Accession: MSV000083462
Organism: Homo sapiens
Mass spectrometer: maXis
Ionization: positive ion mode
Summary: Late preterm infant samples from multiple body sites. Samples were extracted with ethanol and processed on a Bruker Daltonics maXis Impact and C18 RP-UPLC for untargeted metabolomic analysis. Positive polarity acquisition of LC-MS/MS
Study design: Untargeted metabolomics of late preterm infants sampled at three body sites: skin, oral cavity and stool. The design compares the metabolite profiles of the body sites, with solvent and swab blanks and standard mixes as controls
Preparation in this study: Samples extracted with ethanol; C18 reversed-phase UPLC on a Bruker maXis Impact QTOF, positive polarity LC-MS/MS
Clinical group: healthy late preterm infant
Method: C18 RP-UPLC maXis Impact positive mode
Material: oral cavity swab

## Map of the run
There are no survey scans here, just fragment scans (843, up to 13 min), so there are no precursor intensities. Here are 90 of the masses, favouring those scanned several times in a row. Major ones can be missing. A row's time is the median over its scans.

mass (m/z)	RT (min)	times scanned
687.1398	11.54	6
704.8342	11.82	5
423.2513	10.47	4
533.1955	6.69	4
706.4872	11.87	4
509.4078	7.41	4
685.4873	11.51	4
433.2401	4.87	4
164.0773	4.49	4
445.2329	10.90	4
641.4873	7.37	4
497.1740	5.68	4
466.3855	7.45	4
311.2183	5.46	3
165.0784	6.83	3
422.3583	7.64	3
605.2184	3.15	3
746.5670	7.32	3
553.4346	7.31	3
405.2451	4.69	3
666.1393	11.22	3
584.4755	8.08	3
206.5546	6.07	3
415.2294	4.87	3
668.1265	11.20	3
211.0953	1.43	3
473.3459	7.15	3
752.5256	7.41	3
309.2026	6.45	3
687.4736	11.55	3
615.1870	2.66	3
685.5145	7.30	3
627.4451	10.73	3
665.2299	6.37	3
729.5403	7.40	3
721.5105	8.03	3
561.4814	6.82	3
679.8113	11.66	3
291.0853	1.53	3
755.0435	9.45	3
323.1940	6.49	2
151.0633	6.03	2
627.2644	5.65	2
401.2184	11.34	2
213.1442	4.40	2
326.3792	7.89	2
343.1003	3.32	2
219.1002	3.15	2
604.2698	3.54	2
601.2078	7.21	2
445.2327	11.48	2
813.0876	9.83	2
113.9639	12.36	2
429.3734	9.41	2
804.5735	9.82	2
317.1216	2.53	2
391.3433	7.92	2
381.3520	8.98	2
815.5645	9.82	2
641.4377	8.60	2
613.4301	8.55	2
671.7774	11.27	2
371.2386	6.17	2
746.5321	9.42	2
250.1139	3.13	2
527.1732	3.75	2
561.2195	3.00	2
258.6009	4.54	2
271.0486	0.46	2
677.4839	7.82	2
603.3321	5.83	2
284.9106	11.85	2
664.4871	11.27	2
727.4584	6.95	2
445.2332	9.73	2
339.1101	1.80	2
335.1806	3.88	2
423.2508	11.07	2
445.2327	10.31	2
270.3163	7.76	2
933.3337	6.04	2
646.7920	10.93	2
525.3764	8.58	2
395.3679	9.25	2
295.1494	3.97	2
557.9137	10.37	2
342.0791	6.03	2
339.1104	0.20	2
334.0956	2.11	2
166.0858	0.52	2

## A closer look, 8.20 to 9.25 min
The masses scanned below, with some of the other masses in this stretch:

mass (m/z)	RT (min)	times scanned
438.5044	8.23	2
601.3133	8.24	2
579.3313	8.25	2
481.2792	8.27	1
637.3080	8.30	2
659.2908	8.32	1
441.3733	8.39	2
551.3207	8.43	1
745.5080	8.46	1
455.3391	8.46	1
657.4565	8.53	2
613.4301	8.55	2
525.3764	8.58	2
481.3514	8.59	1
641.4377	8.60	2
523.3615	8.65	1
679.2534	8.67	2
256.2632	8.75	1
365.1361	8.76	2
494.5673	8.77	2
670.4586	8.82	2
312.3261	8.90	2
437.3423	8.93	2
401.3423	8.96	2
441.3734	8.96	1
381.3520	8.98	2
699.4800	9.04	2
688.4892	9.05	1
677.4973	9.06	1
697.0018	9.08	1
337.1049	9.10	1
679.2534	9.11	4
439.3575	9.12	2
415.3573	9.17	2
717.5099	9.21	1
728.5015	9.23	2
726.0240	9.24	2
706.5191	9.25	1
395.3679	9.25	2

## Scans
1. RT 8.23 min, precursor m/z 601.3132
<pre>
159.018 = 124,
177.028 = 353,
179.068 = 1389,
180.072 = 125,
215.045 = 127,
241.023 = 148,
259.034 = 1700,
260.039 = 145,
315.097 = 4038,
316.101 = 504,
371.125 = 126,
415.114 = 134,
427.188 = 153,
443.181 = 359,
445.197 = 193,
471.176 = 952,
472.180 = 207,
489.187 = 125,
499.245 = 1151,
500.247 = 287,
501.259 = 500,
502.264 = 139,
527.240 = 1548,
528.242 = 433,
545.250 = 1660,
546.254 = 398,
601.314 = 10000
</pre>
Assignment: C28H51NaO10P+; most likely C28H51O10P as [M+Na]+. No structure assigned. A better scan would help confirm this.
Peaks:
  601.314 = precursor
  545.250 = C24H43NaO10P+
  527.240 = C24H41NaO9P+
  471.176 = C20H33NaO9P+
  443.181 = C19H33NaO8P+
  177.028 = C4H11NaO4P+

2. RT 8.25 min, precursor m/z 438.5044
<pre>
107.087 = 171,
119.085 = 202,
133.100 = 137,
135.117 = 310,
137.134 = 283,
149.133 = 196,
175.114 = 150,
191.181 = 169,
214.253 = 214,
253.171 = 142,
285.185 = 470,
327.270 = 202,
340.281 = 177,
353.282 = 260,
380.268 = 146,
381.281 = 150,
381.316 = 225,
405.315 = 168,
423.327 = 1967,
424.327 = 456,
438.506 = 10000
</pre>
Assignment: By mass alone: 137.134 C10H17+, 107.087 C8H11+.

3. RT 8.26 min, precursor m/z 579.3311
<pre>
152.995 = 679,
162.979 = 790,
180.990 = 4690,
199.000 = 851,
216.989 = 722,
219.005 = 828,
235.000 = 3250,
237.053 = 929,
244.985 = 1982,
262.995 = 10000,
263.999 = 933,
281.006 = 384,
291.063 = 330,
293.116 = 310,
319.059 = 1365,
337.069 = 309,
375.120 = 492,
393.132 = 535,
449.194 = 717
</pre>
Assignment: Comes out with scan 1, and the two masses fit one molecule, C28H51O10P, as [M+Na]+ there and [M+H]+ here. So this ion is probably C28H52O10P+.
Peaks:
  449.194 = C20H34O9P+
  393.132 = C16H26O9P+
  244.985 = C8H6O7P+
  216.989 = C7H6O6P+
  180.990 = C4H6O6P+
  162.979 = C4H4O5P+
  152.995 = C3H6O5P+
Structure candidates for C28H51O10P [M+H]+, most likely first:
  0.13 CCCCOC(=O)CC(C(=O)OCCCC)P(=O)(OCCCC)C(CC(=O)OCCCC)C(=O)OCCCC (in silico)
  0.87 none of these

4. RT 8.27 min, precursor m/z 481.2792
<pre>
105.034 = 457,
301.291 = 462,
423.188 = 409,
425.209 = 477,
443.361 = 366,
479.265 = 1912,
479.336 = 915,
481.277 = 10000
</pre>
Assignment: Composition C24H42NaO8+; not identified further. This ion alone may not settle the call.

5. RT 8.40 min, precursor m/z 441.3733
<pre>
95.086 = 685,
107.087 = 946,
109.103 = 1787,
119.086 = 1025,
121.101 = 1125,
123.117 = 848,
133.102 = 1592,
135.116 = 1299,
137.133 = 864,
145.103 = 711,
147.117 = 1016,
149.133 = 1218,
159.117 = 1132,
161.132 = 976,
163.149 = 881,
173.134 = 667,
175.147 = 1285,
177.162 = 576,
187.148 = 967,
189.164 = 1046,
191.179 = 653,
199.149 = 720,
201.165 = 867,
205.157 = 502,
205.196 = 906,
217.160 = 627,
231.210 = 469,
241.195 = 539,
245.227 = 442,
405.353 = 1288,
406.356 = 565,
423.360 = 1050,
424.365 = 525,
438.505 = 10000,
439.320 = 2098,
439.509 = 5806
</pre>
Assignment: Composition C30H49O2+; not identified further. A better scan would help confirm this. Much of the strong signal is not assigned to this ion.

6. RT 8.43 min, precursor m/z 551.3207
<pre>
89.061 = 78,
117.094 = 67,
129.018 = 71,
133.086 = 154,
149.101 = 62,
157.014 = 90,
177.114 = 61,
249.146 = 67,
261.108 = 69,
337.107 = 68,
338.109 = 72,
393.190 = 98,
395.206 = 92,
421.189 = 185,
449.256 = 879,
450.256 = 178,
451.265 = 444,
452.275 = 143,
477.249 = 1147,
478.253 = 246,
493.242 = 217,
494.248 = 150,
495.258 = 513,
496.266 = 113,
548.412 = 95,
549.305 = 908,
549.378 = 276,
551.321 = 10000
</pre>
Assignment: Ion formula probably C28H48NaO9+. This ion alone may not settle the call.
Peaks:
  551.321 = precursor
  495.258 = C24H40NaO9+
  493.242 = C24H38NaO9+
  477.249 = C24H38NaO8+
  393.190 = C19H30NaO7+
  261.108 = C13H18NaO4+
  177.114 = C8H17O4+
  157.014 = C6H5O5+
  133.086 = C6H13O3+
  89.061 = C4H9O2+

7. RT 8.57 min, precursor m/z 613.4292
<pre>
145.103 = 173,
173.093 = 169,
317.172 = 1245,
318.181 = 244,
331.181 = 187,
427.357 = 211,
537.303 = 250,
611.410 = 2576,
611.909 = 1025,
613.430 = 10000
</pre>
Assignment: Composition C32H62NaO9+; not identified further. This ion alone may not settle the call.

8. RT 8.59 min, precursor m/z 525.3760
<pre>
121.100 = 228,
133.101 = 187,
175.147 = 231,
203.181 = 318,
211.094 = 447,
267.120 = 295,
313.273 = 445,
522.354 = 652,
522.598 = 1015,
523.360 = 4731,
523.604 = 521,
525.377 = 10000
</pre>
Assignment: Composition C28H54NaO7+; not identified further. A better scan would help confirm this.

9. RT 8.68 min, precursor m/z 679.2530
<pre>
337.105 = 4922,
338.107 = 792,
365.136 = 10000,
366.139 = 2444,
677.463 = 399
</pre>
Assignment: Tentative formulas, best first: C40H39O10+, score 0.14.

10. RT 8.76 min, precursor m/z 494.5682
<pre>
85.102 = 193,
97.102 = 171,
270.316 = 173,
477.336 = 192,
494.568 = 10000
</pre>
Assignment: Ion formula probably C34H72N+.
Peaks:
  494.568 = precursor
  270.316 = C18H40N+
  97.102 = C7H13+
  85.102 = C6H13+
Structure candidates for C34H72N [M]+, most likely first:
  0.25 Dihexadecyldimethylammonium, CCCCCCCCCCCCCCCC[N+](C)(C)CCCCCCCCCCCCCCCC
  0.04 di(hexadecan-7-yl)-dimethylazanium, CCCCCCCCCC(CCCCCC)[N+](C)(C)C(CCCCCC)CCCCCCCCC
  0.03 dimethyl-bis(4,8,12-trimethyltridecyl)azanium, CC(C)CCCC(C)CCCC(C)CCC[N+](C)(C)CCCC(C)CCCC(C)CCCC(C)C
  0.68 none of these

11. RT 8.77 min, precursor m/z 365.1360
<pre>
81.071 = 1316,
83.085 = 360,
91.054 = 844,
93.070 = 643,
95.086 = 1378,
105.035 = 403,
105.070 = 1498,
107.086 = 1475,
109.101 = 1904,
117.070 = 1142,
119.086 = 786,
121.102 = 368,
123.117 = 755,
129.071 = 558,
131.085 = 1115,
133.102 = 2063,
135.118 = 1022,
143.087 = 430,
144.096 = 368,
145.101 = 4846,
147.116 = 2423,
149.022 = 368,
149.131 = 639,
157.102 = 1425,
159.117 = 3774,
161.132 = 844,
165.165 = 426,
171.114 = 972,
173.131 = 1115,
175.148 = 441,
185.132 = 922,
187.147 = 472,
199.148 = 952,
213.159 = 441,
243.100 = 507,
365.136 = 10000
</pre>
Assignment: Ion formula probably C22H21O5+.
Peaks:
  365.136 = precursor
  243.100 = C15H15O3+
  185.132 = C14H17+
  159.117 = C12H15+
  157.102 = C12H13+
  149.022 = C8H5O3+
  147.116 = C11H15+
  145.101 = C11H13+
  135.118 = C10H15+
  133.102 = C10H13+
  131.085 = C10H11+
  129.071 = C10H9+
  121.102 = C9H13+
  119.086 = C9H11+
  117.070 = C9H9+
  109.101 = C8H13+
  107.086 = C8H11+
  105.070 = C8H9+
  105.035 = C7H5O+
  95.086 = C7H11+
  93.070 = C7H9+
  91.054 = C7H7+
  83.085 = C6H11+
  81.071 = C6H9+

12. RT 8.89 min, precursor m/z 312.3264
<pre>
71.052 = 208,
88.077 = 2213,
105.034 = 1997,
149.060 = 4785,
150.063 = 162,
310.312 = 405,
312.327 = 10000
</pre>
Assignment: Composition C20H42NO+; not identified further. A better scan would help confirm this.

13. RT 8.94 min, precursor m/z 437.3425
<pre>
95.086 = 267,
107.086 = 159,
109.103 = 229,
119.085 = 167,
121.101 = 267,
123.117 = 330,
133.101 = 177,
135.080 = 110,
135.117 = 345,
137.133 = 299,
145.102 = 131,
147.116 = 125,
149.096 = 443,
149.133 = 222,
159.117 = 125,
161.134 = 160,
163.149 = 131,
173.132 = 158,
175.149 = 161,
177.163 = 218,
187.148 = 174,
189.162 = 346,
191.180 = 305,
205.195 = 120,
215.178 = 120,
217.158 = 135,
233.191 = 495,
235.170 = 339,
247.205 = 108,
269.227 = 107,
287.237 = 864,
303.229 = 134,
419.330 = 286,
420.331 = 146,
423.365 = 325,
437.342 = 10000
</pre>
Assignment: Composition C30H45O2+; not identified further. Class: Prenol lipids. A better scan would help confirm this.
Peaks:
  437.342 = precursor
  419.330 = C30H43O+
  303.229 = C20H31O2+
  287.237 = C20H31O+
  269.227 = C20H29+
  247.205 = C17H27O+
  235.170 = C15H23O2+
  233.191 = C16H25O+
  217.158 = C15H21O+
  215.178 = C16H23+
  205.195 = C15H25+
  191.180 = C14H23+
  189.162 = C14H21+
  187.148 = C14H19+
  177.163 = C13H21+
  175.149 = C13H19+
  173.132 = C13H17+
  163.149 = C12H19+
  161.134 = C12H17+
  159.117 = C12H15+
  149.133 = C11H17+
  149.096 = C10H13O+
  147.116 = C11H15+
  145.102 = C11H13+
  137.133 = C10H17+
  135.117 = C10H15+
  135.080 = C9H11O+
  133.101 = C10H13+
  123.117 = C9H15+
  121.101 = C9H13+
  119.085 = C9H11+
  109.103 = C8H13+
  107.086 = C8H11+
  95.086 = C7H11+
Structure candidates for C30H44O2 [M+H]+, most likely first:
  0.05 CC1CCC2(C)CCC3(C)C(=CC(=O)C4C5(C)C=CC(=O)C(C)(C)C5CCC43C)C2C1C (in silico)
  0.05 CC1(C)CCC2(C)CCC3(C)C(=CC(=O)C4C5(C)C=CC(=O)C(C)(C)C5CCC43C)C2C1 (in silico)
  0.90 none of these

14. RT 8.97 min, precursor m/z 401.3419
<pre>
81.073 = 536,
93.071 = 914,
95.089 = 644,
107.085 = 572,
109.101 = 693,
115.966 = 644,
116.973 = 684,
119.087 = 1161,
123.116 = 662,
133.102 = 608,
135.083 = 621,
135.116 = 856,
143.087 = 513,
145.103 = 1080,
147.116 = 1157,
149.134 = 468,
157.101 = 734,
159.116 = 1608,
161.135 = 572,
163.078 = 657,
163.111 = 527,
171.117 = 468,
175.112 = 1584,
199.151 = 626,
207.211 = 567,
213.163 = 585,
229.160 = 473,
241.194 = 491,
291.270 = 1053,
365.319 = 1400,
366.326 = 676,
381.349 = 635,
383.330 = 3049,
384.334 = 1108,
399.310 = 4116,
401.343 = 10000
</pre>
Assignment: Composition C27H45O2+; not identified further. A better scan would help confirm this.
Peaks:
  401.343 = precursor
  383.330 = C27H43O+
  365.319 = C27H41+
  291.270 = C20H35O+
  241.194 = C18H25+
  229.160 = C16H21O+
  213.163 = C16H21+
  207.211 = C15H27+
  175.112 = C12H15O+
  171.117 = C13H15+
  163.111 = C11H15O+
  159.116 = C12H15+
  157.101 = C12H13+
  149.134 = C11H17+
  147.116 = C11H15+
  143.087 = C11H11+
  135.116 = C10H15+
  133.102 = C10H13+
  123.116 = C9H15+
  119.087 = C9H11+
  109.101 = C8H13+
  107.085 = C8H11+
  93.071 = C7H9+

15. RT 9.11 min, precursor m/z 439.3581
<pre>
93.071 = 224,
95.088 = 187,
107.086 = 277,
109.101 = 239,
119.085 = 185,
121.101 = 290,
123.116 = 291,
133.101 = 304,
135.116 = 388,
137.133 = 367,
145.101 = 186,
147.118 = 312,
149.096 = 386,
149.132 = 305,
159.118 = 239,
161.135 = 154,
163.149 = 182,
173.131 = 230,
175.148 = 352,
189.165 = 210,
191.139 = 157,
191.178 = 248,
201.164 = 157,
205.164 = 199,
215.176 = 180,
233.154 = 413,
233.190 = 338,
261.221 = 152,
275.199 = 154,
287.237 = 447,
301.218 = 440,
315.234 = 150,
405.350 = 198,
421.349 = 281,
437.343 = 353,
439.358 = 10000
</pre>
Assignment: C30H47O2+; most likely C30H46O2 as [M+H]+. No structure assigned. A better scan would help confirm this.
Peaks:
  439.358 = precursor
  421.349 = C30H45O+
  315.234 = C21H31O2+
  301.218 = C20H29O2+
  287.237 = C20H31O+
  275.199 = C18H27O2+
  261.221 = C18H29O+
  233.190 = C16H25O+
  233.154 = C15H21O2+
  201.164 = C15H21+
  191.178 = C14H23+
  189.165 = C14H21+
  175.148 = C13H19+
  173.131 = C13H17+
  163.149 = C12H19+
  159.118 = C12H15+
  149.132 = C11H17+
  149.096 = C10H13O+
  147.118 = C11H15+
  145.101 = C11H13+
  137.133 = C10H17+
  135.116 = C10H15+
  133.101 = C10H13+
  123.116 = C9H15+
  121.101 = C9H13+
  119.085 = C9H11+
  109.101 = C8H13+
  107.086 = C8H11+
  93.071 = C7H9+
Structure candidates for C30H46O2 [M+H]+, most likely first:
  0.06 Olean-12-ene-3,11-dione, CC1(C)CCC2(C)CCC3(C)C(=CC(=O)C4C5(C)CCC(=O)C(C)(C)C5CCC43C)C2C1
  0.05 CC1CCC2(C)CCC3(C)C(=CC(=O)C4C5(C)CCC(=O)C(C)(C)C5CCC43C)C2C1C
  0.89 none of these

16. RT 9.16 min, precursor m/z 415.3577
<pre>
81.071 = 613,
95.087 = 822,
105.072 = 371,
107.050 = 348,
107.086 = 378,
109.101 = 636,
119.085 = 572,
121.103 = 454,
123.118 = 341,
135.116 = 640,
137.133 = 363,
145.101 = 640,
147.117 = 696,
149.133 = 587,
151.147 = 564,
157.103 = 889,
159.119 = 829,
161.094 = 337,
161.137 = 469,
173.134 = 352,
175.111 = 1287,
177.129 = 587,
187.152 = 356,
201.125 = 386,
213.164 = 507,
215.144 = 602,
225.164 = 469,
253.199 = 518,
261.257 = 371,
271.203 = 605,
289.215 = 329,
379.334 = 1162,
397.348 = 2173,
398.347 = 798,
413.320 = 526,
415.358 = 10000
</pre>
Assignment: C28H47O2+; most likely C28H46O2 as [M+H]+. No structure assigned. A better scan would help confirm this.
Peaks:
  415.358 = precursor
  397.348 = C28H45O+
  379.334 = C28H43+
  289.215 = C19H29O2+
  271.203 = C19H27O+
  261.257 = C19H33+
  225.164 = C17H21+
  215.144 = C15H19O+
  213.164 = C16H21+
  177.129 = C12H17O+
  175.111 = C12H15O+
  173.134 = C13H17+
  151.147 = C11H19+
  149.133 = C11H17+
  147.117 = C11H15+
  145.101 = C11H13+
  137.133 = C10H17+
  135.116 = C10H15+
  123.118 = C9H15+
  121.103 = C9H13+
  119.085 = C9H11+
  109.101 = C8H13+
  107.086 = C8H11+
  107.050 = C7H7O+
  81.071 = C6H9+
Structure candidates for C28H46O2 [M+H]+, most likely first:
  0.21 CC(C)C(C)CCC(C)C1CCC2C3C(C=O)=C4CC(O)CCC4(C)C3CCC12C
  0.20 C=C1C(=CC=C2CCCC3(C)C2CCC3C(C)CCC(C)C(C)C)CC(O)CC1O
  0.05 CCC(CCCC1CCC2C3C(=O)C=C4CC(O)CCC4(C)C3CCC12C)C(C)C
  0.04 CC(CCCC(C)(C)C)C1CCC2C3C(=O)C=C4CC(O)CCC4(C)C3CCC12C
  0.03 7-Ketocampesterol, CC(C)C(C)CCC(C)C1CCC2C3C(=O)C=C4CC(O)CCC4(C)C3CCC12C
  0.47 none of these

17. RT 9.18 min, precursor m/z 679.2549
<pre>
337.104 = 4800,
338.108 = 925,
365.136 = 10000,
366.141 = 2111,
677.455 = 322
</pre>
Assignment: Tentative formulas, best first: C40H39O10+, score 0.12.

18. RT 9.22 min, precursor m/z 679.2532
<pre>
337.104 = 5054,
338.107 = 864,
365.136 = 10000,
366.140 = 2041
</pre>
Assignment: Tentative formulas, best first: C40H39O10+, score 0.17.

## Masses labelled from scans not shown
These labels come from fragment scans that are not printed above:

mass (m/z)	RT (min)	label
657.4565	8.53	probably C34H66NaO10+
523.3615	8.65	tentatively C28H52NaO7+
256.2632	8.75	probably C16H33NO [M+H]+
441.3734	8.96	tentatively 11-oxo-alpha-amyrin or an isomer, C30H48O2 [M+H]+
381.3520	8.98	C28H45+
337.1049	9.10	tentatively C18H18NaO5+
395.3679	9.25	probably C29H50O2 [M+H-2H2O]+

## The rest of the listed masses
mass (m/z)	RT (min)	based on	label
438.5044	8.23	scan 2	unlabelled
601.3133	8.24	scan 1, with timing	probably [M+Na]+ of the molecule that gives 579.3313 (C28H51O10P)
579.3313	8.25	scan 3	probably C28H51O10P [M+H]+
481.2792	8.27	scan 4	probably C24H42NaO8+
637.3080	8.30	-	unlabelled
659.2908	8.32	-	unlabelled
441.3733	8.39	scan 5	probably C30H49O2+ (the spectrum may be mixed)
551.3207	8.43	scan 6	tentatively C28H48NaO9+
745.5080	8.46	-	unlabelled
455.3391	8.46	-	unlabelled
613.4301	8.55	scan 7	probably C32H62NaO9+
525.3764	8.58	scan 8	probably C28H54NaO7+
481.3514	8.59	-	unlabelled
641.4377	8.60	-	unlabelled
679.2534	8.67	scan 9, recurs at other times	unlabelled (perhaps background, or a peak's tail)
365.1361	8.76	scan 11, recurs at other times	tentatively C22H21O5+ (perhaps background, or a peak's tail)
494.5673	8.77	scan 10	tentatively C34H72N+
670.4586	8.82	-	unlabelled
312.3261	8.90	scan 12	probably C20H42NO+
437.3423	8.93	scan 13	probably C30H45O2+
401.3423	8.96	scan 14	probably C27H45O2+
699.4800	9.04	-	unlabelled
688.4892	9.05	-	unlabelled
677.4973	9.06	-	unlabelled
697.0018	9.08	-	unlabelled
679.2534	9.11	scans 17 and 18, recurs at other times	unlabelled (perhaps background, or a peak's tail)
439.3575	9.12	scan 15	probably C30H46O2 [M+H]+
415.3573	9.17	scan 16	probably C28H46O2 [M+H]+
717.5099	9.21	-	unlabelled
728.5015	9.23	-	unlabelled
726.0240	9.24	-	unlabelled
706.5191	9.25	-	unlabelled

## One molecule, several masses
- At 8.25 min, 2 masses probably come from one molecule, C28H51O10P: 579.3313 [M+H]+ and 601.3133 [M+Na]+.